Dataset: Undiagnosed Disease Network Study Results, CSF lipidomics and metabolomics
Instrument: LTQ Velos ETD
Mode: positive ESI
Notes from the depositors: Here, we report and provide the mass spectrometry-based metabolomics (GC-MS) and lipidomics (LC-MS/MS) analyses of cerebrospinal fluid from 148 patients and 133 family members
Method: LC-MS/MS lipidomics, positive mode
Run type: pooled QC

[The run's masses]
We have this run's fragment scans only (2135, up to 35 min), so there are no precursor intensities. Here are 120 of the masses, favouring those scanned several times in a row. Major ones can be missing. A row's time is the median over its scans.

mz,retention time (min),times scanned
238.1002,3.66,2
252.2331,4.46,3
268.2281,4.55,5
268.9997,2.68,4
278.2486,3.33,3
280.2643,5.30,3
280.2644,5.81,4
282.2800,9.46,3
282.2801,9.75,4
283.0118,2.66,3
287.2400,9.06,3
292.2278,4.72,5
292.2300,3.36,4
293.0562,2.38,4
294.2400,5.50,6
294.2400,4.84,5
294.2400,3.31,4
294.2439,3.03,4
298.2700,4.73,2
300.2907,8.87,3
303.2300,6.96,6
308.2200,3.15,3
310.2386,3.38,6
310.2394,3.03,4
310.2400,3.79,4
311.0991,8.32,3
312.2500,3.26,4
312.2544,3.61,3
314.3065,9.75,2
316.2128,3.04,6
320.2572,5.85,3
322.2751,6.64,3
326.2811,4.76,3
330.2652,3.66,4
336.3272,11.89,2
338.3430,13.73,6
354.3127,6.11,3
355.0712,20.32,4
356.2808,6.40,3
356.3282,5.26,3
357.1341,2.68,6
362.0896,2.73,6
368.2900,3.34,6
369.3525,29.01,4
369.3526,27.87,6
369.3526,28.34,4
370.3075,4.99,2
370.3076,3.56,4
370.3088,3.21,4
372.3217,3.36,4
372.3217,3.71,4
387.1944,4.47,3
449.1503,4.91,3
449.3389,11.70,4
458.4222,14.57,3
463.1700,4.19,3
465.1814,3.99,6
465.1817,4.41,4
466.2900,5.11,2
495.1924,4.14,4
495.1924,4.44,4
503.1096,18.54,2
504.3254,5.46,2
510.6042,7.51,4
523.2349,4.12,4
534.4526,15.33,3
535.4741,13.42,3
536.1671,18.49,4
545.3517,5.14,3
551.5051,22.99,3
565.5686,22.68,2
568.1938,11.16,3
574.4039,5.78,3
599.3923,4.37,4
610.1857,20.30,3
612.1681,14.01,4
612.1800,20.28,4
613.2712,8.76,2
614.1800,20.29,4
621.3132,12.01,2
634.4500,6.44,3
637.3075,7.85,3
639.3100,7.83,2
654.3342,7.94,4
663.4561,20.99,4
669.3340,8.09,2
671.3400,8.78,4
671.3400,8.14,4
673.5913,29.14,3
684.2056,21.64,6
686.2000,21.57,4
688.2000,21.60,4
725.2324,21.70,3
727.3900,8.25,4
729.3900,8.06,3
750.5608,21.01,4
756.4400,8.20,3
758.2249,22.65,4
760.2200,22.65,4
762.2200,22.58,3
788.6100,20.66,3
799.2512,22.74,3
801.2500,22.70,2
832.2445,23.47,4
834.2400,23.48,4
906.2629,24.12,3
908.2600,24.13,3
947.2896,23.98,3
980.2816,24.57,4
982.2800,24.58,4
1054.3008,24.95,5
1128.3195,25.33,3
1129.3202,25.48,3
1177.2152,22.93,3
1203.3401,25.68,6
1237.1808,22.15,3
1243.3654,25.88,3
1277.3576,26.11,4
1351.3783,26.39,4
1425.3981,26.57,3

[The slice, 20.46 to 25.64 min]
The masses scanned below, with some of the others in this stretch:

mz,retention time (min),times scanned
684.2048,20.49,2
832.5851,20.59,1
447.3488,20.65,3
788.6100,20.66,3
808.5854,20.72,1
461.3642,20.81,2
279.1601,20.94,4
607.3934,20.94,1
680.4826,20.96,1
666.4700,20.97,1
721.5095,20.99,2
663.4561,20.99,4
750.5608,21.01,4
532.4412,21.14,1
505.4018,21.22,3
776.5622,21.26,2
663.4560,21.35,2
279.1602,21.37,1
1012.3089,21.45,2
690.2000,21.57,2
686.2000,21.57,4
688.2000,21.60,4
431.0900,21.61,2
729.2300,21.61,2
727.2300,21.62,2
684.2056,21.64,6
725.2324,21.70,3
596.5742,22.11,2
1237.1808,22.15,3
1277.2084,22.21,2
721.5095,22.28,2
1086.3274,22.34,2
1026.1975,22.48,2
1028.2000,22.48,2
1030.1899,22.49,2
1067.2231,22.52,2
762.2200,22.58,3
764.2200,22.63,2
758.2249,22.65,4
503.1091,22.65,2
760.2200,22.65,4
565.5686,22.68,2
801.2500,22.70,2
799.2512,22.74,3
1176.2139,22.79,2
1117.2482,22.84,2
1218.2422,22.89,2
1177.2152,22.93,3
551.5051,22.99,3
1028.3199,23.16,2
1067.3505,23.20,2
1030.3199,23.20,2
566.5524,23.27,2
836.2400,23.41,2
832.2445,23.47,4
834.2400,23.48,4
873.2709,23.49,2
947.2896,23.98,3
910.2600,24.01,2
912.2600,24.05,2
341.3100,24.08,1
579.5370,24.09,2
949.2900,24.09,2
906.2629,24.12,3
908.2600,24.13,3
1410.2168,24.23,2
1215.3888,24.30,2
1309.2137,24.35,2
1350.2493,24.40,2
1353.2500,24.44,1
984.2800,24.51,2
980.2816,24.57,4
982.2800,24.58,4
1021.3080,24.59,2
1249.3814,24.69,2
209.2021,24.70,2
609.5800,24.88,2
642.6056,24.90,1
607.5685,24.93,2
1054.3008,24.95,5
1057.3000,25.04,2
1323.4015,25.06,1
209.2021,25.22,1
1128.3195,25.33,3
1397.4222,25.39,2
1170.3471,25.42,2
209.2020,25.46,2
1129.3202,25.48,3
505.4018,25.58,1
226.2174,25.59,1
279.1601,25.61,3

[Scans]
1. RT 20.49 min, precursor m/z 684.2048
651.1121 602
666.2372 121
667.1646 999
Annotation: Likely siloxane background ion. This scan alone may not settle the call.

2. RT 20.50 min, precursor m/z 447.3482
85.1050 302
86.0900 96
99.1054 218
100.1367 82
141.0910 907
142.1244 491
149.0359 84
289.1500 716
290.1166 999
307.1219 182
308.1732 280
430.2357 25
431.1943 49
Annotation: Best ion formula, uncertain: C28H47O4+. Some main peaks are unassigned, so the spectrum may be mixed.

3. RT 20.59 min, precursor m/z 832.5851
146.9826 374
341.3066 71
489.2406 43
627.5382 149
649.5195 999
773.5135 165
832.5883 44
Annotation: Fragments: 773.5135 C43H75NaO8P+, 489.2406 C25H39NaO6P+, 341.3066 C21H41O3+, 146.9826 C2H5NaO4P+. Tentatively the lipid PC 38:4 (C46H84NO8P, [M+Na]+).

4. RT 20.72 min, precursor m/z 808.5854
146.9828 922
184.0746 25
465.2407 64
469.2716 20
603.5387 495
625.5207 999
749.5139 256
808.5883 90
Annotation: Peaks explained: 749.5139 C41H75NaO8P+, 465.2407 C23H39NaO6P+, 146.9828 C2H5NaO4P+. Best ion formula, uncertain: C44H84NNaO8P+.

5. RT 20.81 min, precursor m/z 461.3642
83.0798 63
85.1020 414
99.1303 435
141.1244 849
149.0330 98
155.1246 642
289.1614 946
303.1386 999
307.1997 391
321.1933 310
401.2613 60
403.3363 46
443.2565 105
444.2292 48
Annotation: Ion formula C29H49O4+; adduct and structure open. This scan alone may not settle the call. Some main peaks are unassigned, so the spectrum may be mixed.

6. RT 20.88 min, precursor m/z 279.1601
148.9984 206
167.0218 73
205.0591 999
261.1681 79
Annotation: Ion formula C16H23O4+; adduct and structure open. This scan alone may not settle the call. Some main peaks are unassigned, so the spectrum may be mixed.

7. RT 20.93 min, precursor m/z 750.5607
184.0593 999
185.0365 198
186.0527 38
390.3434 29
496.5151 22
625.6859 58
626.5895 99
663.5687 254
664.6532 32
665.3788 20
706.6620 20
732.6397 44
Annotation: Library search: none. Formula candidates: C40H81NO9P+, score 0.16.

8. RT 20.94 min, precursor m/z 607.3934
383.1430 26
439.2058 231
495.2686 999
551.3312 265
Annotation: Fragment formulas: 551.3312 C34H48O4P+, 495.2686 C30H40O4P+. Likely formula C38H55O4P ([M+H]+, ion C38H56O4P+).
Chance of each structure for C38H55O4P [M+H]+: CC(C)(C)c1ccc(OP(=O)(Oc2ccc(C(C)(C)C)cc2C(C)(C)C)Oc2ccc(C(C)(C)C)cc2C(C)(C)C)cc1 (in silico) (16%); (2-tert-butylphenyl) bis(2,4-ditert-butylphenyl) phosphate, CC(C)(C)c1ccc(OP(=O)(Oc2ccccc2C(C)(C)C)Oc2ccc(C(C)(C)C)cc2C(C)(C)C)c(C(C)(C)C)c1 (4%); other (80%)

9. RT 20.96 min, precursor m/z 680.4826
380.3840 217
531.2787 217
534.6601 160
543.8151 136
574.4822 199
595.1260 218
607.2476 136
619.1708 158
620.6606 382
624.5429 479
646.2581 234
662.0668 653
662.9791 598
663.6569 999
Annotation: Best ion formula, uncertain: C42H67NO4P+. Another ion of the same compound would help confirm this.

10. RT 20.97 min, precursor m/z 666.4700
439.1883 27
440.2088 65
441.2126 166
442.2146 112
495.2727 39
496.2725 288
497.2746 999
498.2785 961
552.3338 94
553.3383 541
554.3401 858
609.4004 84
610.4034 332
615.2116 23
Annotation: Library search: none. Formula candidates: C36H64N3O8+, score 0.10.

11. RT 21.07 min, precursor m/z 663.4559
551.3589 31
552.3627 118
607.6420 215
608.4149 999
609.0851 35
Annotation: Likely Tris(2,4-di-tert-butylphenyl)phosphate, CC(C)(C)c1ccc(OP(=O)(Oc2ccc(C(C)(C)C)cc2C(C)(C)C)Oc2ccc(C(C)(C)C)cc2C(C)(C)C)c(C(C)(C)C)c1 (C42H63O4P, [M+H]+). This scan alone may not settle the call.
Chance of each structure for C42H63O4P [M+H]+: Tris(2,4-di-tert-butylphenyl)phosphate, CC(C)(C)c1ccc(OP(=O)(Oc2ccc(C(C)(C)C)cc2C(C)(C)C)Oc2ccc(C(C)(C)C)cc2C(C)(C)C)c(C(C)(C)C)c1 (78%); other (22%)

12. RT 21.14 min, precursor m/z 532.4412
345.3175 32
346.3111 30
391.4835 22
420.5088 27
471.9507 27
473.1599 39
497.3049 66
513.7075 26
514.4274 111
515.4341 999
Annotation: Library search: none. Formula candidates: C30H62NO4S+, score 0.25.

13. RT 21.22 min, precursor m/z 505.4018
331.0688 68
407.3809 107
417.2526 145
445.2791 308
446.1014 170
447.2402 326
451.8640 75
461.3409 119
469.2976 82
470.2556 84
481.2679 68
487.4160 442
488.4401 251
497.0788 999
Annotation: Best ion formula, uncertain: C30H53N2O4+. This scan alone may not settle the call.

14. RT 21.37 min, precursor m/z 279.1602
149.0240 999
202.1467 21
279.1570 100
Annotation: Likely formula C16H22O4 ([M+H]+, ion C16H23O4+).

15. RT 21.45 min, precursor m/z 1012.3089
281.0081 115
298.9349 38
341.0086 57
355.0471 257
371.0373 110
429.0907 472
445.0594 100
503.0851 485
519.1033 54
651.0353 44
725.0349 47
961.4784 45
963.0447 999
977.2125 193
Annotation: Likely siloxane background ion. This scan alone may not settle the call.

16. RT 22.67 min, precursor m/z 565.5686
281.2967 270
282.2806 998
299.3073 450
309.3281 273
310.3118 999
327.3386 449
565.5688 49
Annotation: [M+H]+ of C36H72N2O2; probably N-[2-(hexadecanoylamino)ethyl]octadecanamide, CCCCCCCCCCCCCCCCCC(=O)NCCNC(=O)CCCCCCCCCCCCCCC or a near isomer.

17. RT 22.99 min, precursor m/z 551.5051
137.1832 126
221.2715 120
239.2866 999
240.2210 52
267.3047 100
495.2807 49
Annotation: Ion formula C35H67O4+; adduct and structure open. This scan alone may not settle the call.

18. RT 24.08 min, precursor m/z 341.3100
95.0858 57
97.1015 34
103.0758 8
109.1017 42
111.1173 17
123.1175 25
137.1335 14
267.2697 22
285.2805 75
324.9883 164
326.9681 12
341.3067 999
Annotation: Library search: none. No formula scored well. Fragments with one fitting formula: 123.1175 C9H15+, 111.1173 C8H15+, 109.1017 C8H13+, 97.1015 C7H13+, 95.0858 C7H11+.

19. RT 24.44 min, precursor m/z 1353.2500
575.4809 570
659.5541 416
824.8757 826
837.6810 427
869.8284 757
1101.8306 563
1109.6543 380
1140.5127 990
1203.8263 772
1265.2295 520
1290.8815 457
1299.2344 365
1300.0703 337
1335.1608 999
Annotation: Best ion formula, uncertain: C82H166N3O10+. Another ion of the same compound would help confirm this.

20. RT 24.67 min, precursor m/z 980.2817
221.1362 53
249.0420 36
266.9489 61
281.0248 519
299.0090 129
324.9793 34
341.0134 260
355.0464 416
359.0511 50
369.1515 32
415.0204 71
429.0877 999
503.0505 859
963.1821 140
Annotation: Likely siloxane background ion.

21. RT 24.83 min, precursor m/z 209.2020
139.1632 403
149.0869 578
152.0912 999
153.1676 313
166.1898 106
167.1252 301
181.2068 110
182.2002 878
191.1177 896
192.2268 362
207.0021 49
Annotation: Best ion formula, uncertain: C13H25N2+. This scan alone may not settle the call.

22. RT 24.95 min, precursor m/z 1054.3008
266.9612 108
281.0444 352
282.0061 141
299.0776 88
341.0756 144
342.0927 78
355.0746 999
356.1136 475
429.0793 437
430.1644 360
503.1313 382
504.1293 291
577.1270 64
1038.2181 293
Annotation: Likely siloxane background ion. This scan alone may not settle the call.

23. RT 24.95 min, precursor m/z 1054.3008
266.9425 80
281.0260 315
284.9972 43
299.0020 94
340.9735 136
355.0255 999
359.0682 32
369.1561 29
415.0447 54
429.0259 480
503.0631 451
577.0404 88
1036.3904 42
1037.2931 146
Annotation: Likely siloxane background ion. This scan alone may not settle the call.

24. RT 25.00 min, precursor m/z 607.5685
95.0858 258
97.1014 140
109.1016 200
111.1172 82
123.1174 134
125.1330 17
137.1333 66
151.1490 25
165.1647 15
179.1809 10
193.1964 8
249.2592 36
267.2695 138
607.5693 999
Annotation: Fragments: 109.1016 C8H13+, 97.1014 C7H13+, 95.0858 C7H11+. Ion formula C39H75O4+; adduct and structure open.

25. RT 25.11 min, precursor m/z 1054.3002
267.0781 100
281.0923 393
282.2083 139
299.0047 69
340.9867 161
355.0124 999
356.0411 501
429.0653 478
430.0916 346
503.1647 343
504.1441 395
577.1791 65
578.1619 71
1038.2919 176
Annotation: Likely siloxane background ion. This scan alone may not settle the call.

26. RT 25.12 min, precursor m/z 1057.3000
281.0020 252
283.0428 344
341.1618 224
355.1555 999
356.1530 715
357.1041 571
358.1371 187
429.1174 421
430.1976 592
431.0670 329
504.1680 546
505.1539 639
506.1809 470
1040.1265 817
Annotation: Likely siloxane background ion. This scan alone may not settle the call.

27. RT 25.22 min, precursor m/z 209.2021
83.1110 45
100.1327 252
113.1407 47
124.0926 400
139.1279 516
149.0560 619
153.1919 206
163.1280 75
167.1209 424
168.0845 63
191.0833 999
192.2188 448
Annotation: Best ion formula, uncertain: C13H25N2+. This scan alone may not settle the call.

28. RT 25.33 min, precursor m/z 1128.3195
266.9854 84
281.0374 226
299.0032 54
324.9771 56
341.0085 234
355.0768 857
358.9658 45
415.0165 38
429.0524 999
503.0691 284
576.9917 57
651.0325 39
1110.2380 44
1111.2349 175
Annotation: Likely siloxane background ion. This scan alone may not settle the call.

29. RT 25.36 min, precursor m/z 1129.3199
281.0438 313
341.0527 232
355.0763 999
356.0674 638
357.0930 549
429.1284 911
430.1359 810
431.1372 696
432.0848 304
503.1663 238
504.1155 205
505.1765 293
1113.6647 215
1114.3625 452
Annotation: Likely siloxane background ion. This scan alone may not settle the call.

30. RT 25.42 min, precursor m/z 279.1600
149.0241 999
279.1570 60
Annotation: Likely formula C16H22O4 ([M+H]+, ion C16H23O4+). Likely class: Benzene and substituted derivatives.
Chance of each structure for C16H22O4 [M+H]+: Dibutyl phthalate, CCCCOC(=O)c1ccccc1C(=O)OCCCC (34%); Diisobutyl phthalate, CC(C)COC(=O)c1ccccc1C(=O)OCC(C)C (5%); Octyl hydrogen phthalate, CCCCCCCCOC(=O)c1ccccc1C(=O)O (5%); other (56%)

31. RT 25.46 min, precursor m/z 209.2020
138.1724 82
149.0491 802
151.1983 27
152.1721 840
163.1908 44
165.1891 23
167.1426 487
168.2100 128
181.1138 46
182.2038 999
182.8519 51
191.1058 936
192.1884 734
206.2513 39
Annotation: Ion formula C13H25N2+; adduct and structure open. This scan alone may not settle the call. Some main peaks are unassigned, so the spectrum may be mixed.

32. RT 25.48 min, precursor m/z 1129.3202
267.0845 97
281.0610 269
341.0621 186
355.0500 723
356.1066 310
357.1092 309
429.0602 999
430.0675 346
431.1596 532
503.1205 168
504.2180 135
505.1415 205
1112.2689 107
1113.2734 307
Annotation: Likely siloxane background ion. This scan alone may not settle the call.

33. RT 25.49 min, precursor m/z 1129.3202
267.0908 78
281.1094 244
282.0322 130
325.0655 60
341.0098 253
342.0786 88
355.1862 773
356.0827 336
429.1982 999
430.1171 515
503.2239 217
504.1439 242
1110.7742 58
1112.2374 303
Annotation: Likely siloxane background ion. This scan alone may not settle the call.

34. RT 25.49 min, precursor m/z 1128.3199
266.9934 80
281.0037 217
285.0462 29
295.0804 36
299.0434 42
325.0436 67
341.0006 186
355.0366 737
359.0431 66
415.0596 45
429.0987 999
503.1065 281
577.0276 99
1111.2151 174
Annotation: Likely siloxane background ion. This scan alone may not settle the call.

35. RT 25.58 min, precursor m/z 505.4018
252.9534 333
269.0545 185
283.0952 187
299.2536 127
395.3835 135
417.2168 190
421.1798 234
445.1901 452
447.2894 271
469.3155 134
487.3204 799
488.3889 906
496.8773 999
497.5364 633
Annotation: Best ion formula, uncertain: C30H53N2O4+. This scan alone may not settle the call.

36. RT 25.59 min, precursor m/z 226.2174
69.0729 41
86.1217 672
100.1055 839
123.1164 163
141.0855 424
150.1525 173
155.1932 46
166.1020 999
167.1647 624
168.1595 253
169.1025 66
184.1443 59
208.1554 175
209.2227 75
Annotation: Best ion formula, uncertain: C14H28NO+. This scan alone may not settle the call.

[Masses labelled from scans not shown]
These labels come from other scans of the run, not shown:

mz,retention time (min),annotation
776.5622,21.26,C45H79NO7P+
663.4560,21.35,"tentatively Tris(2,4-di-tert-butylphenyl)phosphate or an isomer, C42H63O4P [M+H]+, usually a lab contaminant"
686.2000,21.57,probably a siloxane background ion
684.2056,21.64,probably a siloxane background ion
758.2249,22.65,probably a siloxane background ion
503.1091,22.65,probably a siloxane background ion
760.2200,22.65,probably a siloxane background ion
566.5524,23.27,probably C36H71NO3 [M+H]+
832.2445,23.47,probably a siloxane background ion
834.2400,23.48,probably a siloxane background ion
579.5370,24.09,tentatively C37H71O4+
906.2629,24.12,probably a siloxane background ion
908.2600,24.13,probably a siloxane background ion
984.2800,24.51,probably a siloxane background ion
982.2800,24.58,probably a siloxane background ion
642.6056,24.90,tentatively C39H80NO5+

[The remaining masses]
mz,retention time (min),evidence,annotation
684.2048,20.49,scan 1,probably a siloxane background ion
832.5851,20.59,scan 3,"tentatively PC 38:4, C46H84NO8P [M+Na]+"
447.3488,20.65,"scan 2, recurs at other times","tentatively C28H47O4+ (the spectrum may be mixed) (perhaps background, or a peak's tail)"
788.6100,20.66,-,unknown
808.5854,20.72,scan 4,tentatively C44H84NNaO8P+
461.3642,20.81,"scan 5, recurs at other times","probably C29H49O4+ (the spectrum may be mixed) (perhaps background, or a peak's tail)"
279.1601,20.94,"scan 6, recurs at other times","probably C16H23O4+ (the spectrum may be mixed) (perhaps background, or a peak's tail)"
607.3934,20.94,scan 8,probably C38H55O4P [M+H]+
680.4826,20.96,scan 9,tentatively C42H67NO4P+
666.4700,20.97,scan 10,unknown
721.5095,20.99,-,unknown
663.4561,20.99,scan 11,"likely Tris(2,4-di-tert-butylphenyl)phosphate, C42H63O4P [M+H]+, usually a lab contaminant"
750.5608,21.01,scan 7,unknown
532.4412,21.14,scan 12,unknown
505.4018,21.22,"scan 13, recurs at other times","tentatively C30H53N2O4+ (perhaps background, or a peak's tail)"
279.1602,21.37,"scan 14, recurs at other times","probably C16H22O4 [M+H]+ (perhaps background, or a peak's tail)"
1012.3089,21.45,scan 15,probably a siloxane background ion
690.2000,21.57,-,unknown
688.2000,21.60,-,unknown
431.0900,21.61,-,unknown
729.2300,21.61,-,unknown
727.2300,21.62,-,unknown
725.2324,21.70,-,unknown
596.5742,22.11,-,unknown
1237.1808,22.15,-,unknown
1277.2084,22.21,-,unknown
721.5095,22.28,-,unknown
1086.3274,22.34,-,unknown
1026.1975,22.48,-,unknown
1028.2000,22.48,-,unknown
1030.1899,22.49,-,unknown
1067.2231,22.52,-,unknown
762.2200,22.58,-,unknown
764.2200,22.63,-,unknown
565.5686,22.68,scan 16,"likely N-[2-(hexadecanoylamino)ethyl]octadecanamide or an isomer, C36H72N2O2 [M+H]+, usually a lab contaminant"
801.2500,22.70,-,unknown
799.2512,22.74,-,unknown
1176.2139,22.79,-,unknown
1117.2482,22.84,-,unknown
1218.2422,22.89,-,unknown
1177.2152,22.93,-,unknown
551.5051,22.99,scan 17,probably C35H67O4+
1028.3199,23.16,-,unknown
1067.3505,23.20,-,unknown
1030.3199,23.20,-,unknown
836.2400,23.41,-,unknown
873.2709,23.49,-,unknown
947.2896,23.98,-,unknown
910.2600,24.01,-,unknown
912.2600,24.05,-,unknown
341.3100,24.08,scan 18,unknown
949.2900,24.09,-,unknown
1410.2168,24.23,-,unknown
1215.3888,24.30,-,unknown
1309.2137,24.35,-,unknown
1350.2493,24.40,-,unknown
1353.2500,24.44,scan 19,tentatively C82H166N3O10+
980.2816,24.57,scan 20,probably a siloxane background ion
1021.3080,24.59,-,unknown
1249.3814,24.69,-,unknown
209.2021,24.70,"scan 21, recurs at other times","tentatively C13H25N2+ (perhaps background, or a peak's tail)"
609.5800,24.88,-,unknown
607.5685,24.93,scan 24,C39H75O4+
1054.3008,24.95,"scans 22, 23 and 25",probably a siloxane background ion
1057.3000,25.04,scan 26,probably a siloxane background ion
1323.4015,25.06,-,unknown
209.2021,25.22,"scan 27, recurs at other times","tentatively C13H25N2+ (perhaps background, or a peak's tail)"
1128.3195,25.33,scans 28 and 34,probably a siloxane background ion
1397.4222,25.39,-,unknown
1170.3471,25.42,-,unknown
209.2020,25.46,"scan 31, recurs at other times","probably C13H25N2+ (the spectrum may be mixed) (perhaps background, or a peak's tail)"
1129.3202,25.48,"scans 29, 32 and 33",probably a siloxane background ion
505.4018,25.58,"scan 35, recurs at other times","tentatively C30H53N2O4+ (perhaps background, or a peak's tail)"
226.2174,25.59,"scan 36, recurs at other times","tentatively C14H28NO+ (perhaps background, or a peak's tail)"
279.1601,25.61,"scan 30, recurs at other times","probably C16H22O4 [M+H]+ (perhaps background, or a peak's tail)"